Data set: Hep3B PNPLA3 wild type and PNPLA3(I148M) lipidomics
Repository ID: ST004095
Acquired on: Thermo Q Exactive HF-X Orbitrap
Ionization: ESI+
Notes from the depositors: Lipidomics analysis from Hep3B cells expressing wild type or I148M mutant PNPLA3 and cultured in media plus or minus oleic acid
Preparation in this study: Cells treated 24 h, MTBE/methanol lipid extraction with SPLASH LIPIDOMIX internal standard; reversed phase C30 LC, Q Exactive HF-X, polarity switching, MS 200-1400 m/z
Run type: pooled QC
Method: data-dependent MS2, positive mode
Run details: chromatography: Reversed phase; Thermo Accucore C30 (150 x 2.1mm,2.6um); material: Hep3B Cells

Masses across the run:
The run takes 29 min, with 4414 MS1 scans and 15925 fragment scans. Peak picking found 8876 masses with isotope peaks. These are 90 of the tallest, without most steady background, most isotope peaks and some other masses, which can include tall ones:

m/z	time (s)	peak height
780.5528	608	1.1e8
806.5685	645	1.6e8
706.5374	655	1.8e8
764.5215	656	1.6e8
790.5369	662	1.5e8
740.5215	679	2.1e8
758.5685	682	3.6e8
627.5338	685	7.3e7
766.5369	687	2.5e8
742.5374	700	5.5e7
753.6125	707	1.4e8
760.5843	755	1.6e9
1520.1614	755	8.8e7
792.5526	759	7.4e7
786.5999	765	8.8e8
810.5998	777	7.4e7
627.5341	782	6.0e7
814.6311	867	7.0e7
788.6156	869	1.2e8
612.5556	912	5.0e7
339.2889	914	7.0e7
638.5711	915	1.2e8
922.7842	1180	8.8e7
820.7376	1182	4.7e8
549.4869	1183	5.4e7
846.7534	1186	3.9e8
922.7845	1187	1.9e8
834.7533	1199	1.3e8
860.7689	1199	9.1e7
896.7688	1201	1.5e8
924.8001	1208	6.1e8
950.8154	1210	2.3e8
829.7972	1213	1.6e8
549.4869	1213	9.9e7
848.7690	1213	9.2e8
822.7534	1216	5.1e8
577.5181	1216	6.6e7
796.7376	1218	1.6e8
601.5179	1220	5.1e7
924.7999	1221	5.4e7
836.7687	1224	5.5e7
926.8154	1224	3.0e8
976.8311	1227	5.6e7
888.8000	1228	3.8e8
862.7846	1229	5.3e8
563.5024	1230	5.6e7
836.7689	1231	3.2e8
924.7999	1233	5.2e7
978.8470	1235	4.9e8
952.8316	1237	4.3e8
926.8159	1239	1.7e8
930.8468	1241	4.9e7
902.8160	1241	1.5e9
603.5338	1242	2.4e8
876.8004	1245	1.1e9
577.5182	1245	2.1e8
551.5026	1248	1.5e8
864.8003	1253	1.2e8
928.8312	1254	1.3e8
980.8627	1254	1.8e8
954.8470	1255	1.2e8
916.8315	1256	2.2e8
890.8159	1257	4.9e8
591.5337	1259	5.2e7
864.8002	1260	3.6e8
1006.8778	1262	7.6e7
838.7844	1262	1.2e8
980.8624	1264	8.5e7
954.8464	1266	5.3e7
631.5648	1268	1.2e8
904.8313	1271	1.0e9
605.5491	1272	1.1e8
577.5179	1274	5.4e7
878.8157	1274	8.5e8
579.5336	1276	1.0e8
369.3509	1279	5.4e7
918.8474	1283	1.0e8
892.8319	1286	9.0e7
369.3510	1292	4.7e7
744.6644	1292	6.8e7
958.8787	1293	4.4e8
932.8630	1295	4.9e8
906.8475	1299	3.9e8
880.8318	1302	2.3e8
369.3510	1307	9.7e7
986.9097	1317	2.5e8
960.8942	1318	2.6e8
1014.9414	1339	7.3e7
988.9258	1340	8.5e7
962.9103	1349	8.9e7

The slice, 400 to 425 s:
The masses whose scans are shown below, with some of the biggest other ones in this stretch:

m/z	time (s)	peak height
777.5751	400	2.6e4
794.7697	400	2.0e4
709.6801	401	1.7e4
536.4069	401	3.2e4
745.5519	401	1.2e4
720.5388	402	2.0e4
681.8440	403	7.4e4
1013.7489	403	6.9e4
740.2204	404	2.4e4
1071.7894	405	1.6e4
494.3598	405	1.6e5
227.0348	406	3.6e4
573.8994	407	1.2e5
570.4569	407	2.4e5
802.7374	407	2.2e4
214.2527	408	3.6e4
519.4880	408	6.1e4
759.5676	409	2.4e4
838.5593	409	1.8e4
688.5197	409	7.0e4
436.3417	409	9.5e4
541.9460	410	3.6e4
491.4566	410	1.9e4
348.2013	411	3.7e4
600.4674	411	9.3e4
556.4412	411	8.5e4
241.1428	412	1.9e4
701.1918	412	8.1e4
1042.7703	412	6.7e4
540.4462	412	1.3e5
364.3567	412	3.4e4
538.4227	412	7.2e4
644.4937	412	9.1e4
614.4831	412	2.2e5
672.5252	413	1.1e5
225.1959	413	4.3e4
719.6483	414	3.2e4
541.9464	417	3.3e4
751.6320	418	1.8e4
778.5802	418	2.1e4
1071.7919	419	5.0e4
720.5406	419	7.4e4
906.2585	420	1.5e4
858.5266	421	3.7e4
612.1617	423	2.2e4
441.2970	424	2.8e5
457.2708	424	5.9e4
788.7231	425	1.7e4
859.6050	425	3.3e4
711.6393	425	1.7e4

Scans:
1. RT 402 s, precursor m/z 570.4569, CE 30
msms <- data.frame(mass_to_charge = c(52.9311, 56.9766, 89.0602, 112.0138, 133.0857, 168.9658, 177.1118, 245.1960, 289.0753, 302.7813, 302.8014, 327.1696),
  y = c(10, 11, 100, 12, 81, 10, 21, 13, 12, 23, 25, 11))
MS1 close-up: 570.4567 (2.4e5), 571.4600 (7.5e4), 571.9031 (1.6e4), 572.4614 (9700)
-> Tentative composition C29H64NO9+. The call may need more than this one scan.
Annotated peaks: 177.1118: C8H17O4+ | 133.0857: C6H13O3+ | 89.0602: C4H9O2+

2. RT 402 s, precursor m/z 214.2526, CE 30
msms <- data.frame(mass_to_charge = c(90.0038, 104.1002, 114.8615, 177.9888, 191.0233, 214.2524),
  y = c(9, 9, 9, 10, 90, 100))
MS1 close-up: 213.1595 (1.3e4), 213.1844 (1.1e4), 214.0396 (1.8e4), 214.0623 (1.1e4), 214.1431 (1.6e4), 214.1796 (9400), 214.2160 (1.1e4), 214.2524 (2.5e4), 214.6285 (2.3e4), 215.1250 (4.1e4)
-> Tentative composition C14H32N+. The spectrum may be mixed.

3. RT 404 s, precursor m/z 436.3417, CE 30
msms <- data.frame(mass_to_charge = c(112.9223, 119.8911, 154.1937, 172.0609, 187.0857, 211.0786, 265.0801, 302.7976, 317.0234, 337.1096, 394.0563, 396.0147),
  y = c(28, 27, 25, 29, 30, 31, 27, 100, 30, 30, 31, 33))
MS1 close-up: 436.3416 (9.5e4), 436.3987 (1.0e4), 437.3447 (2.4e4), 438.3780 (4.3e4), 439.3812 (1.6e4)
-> Ion formula C26H46NO4+; adduct and structure open. Another ion of the same compound would help confirm this. Some main peaks are unassigned, so the spectrum may be mixed.

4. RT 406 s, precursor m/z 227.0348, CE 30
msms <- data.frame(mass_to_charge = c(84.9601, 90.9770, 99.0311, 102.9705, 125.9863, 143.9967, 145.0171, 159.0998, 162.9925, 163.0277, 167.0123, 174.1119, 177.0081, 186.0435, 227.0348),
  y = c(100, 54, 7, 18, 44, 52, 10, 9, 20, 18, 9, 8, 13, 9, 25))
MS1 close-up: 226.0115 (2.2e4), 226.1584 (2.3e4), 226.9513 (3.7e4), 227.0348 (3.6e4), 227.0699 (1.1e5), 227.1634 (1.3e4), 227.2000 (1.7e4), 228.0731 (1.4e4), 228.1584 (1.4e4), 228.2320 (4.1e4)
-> Reads as inorganic or metal-containing ion. The spectrum may be mixed.

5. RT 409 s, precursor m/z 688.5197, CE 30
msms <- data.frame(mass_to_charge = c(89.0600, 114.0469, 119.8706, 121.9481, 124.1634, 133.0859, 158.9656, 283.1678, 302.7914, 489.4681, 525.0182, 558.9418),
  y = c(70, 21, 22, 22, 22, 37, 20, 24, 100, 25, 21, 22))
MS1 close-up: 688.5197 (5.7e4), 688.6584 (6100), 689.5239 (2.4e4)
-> Formula: undetermined. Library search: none.

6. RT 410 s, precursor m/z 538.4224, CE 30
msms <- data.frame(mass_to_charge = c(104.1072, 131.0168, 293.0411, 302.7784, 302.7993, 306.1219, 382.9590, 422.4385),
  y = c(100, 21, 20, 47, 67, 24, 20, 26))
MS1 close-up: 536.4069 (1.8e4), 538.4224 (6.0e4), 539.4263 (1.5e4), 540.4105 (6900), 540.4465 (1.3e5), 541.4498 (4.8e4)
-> A weak lead: LPC O-20:0, C28H60NO6P, [M+H]+. Some main peaks are unassigned, so the spectrum may be mixed.

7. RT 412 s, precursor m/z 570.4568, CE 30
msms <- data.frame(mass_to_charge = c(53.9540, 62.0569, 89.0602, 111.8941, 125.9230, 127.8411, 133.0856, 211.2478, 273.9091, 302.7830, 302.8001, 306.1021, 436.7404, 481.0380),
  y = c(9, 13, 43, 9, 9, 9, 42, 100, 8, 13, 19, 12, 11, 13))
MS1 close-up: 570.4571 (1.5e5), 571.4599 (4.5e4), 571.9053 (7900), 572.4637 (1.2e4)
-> Ion formula C29H64NO9+; adduct and structure open. A better scan would help confirm this. Some main peaks are unassigned, so the spectrum may be mixed.

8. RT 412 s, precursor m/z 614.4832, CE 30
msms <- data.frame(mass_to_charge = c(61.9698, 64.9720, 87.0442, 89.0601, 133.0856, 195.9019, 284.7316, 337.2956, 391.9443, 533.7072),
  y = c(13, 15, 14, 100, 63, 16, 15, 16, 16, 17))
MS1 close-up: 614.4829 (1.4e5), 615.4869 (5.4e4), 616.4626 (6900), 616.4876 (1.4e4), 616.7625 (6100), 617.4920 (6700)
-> Tentative composition C31H68NO10+.
Annotated peaks: 133.0856: C6H13O3+ | 89.0601: C4H9O2+ | 87.0442: C4H7O2+
Ranked candidates for C31H64O10 [M+NH4]+: 22% CCCCCCCCCCCCCOCCOCCOCCOCCOCCOCCOCCOCCOCCO | 78% none of these

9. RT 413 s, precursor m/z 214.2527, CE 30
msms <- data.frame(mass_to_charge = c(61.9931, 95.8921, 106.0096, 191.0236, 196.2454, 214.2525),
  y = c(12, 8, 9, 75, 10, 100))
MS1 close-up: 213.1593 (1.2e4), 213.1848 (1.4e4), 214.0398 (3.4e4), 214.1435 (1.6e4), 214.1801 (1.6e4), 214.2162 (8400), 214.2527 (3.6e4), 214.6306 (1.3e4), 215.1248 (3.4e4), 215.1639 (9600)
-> Tentative composition C14H32N+. The spectrum may be mixed.

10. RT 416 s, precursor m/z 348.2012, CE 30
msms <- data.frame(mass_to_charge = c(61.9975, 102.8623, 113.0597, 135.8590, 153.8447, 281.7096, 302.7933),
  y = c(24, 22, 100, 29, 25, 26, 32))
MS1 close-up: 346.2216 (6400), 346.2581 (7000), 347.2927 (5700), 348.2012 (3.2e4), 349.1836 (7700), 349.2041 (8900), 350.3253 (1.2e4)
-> Tentatively Tetraethylene glycol dimethacrylate, C=C(C)C(=O)OCCOCCOCCOCCOC(=O)C(=C)C (C16H26O7, [M+NH4]+). Some main peaks are unassigned, so the spectrum may be mixed.

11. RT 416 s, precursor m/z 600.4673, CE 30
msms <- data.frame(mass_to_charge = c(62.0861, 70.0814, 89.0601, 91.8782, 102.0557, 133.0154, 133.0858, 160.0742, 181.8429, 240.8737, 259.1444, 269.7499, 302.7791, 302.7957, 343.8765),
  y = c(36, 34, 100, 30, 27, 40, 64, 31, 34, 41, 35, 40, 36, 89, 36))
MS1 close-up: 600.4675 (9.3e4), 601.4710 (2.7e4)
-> Ion formula C30H66NO10+; adduct and structure open. Some main peaks are unassigned, so the spectrum may be mixed.

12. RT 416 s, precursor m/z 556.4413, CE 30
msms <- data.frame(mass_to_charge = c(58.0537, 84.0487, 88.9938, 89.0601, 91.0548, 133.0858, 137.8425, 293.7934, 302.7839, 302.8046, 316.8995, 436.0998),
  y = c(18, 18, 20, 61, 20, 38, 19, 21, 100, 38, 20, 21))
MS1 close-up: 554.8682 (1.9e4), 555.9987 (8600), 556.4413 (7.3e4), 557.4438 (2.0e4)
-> Tentative composition C28H62NO9+. Some main peaks are unassigned, so the spectrum may be mixed.

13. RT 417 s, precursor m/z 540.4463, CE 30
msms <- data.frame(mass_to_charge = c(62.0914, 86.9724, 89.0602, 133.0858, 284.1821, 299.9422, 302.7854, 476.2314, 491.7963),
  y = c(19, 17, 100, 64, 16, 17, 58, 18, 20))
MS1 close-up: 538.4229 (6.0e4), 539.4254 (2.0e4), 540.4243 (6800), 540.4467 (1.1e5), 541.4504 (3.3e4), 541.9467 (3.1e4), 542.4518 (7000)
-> Tentative composition C28H62NO8+. Some main peaks are unassigned, so the spectrum may be mixed.

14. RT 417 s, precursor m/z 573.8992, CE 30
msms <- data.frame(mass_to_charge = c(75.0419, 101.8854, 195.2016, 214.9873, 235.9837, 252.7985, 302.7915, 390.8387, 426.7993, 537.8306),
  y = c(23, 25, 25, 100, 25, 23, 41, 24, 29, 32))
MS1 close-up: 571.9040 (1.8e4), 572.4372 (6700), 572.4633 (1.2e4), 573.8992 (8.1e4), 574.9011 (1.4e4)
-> Reads as inorganic or metal-containing ion.

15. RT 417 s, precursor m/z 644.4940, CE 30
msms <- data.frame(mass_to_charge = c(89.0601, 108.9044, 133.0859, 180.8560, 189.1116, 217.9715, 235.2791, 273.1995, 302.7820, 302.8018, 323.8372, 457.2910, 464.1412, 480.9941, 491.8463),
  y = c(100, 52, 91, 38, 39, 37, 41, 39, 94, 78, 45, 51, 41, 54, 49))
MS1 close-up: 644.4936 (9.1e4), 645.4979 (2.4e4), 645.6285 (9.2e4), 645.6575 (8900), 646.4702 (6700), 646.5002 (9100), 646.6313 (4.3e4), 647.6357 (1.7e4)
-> Tentative composition C32H70NO11+. A better scan would help confirm this. Some main peaks are unassigned, so the spectrum may be mixed.

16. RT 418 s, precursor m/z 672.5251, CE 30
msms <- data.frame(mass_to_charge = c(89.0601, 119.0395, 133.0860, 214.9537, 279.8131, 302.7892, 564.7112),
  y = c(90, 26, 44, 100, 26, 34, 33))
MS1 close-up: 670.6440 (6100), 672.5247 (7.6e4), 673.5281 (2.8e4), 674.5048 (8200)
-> Tentative composition C34H74NO11+.

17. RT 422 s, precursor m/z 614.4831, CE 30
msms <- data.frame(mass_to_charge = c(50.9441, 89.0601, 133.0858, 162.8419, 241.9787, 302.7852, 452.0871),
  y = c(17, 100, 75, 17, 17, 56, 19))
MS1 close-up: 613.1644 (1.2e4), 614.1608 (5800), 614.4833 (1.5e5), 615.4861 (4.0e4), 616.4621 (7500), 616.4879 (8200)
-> Tentative composition C31H68NO10+.
Annotated peaks: 133.0858: C6H13O3+ | 89.0601: C4H9O2+
Ranked candidates for C31H64O10 [M+NH4]+: 16% CCCCCCCCCCCCCOCCOCCOCCOCCOCCOCCOCCOCCOCCO | 84% none of these

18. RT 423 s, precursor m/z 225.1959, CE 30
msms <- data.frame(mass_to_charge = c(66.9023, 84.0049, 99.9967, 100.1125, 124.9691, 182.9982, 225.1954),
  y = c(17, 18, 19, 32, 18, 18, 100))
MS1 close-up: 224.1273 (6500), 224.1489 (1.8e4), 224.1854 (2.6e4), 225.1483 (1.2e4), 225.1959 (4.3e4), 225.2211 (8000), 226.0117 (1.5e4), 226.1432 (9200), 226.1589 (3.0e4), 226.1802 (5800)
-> Tentative composition C13H25N2O+.

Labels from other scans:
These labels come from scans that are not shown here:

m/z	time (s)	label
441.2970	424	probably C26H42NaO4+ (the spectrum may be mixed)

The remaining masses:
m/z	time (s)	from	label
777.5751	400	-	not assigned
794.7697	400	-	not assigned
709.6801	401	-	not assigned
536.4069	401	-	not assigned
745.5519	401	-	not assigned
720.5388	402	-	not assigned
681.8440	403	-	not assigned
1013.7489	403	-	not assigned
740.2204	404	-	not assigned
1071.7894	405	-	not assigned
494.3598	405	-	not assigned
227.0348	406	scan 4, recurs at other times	probably an inorganic or metal-containing ion (perhaps background, or a peak's tail)
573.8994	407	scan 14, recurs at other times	probably an inorganic or metal-containing ion (perhaps background, or a peak's tail)
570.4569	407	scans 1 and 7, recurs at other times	tentatively C29H64NO9+ (perhaps background, or a peak's tail)
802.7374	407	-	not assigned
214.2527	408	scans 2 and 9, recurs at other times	tentatively C14H32N+ (the spectrum may be mixed) (perhaps background, or a peak's tail)
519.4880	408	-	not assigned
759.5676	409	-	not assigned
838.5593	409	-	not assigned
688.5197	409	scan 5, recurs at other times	not assigned (perhaps background, or a peak's tail)
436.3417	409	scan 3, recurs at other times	probably C26H46NO4+ (the spectrum may be mixed) (perhaps background, or a peak's tail)
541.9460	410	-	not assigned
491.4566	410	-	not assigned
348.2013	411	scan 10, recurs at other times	tentatively Tetraethylene glycol dimethacrylate, C16H26O7 [M+NH4]+ (the spectrum may be mixed), usually a lab contaminant (perhaps background, or a peak's tail)
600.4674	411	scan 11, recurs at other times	probably C30H66NO10+ (the spectrum may be mixed) (perhaps background, or a peak's tail)
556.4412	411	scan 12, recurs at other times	tentatively C28H62NO9+ (the spectrum may be mixed) (perhaps background, or a peak's tail)
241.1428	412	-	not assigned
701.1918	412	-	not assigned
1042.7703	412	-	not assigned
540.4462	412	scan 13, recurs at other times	tentatively C28H62NO8+ (the spectrum may be mixed) (perhaps background, or a peak's tail)
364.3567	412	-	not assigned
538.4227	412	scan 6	tentatively LPC O-20:0, C28H60NO6P [M+H]+ (the spectrum may be mixed)
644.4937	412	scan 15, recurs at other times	tentatively C32H70NO11+ (the spectrum may be mixed) (perhaps background, or a peak's tail)
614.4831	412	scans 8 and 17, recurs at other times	tentatively C31H68NO10+ (perhaps background, or a peak's tail)
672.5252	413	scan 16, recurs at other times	tentatively C34H74NO11+ (perhaps background, or a peak's tail)
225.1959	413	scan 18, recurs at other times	tentatively C13H25N2O+ (perhaps background, or a peak's tail)
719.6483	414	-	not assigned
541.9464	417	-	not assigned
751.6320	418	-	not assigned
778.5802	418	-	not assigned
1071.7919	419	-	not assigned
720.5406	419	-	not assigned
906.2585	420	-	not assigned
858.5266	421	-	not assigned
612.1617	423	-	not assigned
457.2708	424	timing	probably [M+K]+ of the molecule that gives 441.2970 (C26H42O4)
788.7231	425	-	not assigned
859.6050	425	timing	probably [2M+Na]+ of the molecule that gives 441.2970 (C26H42O4)
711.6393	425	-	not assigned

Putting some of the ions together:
- At 424 s, 3 masses probably come from one molecule, C26H42O4: 441.2970 [M+Na]+, 457.2708 [M+K]+ and 859.6050 [2M+Na]+.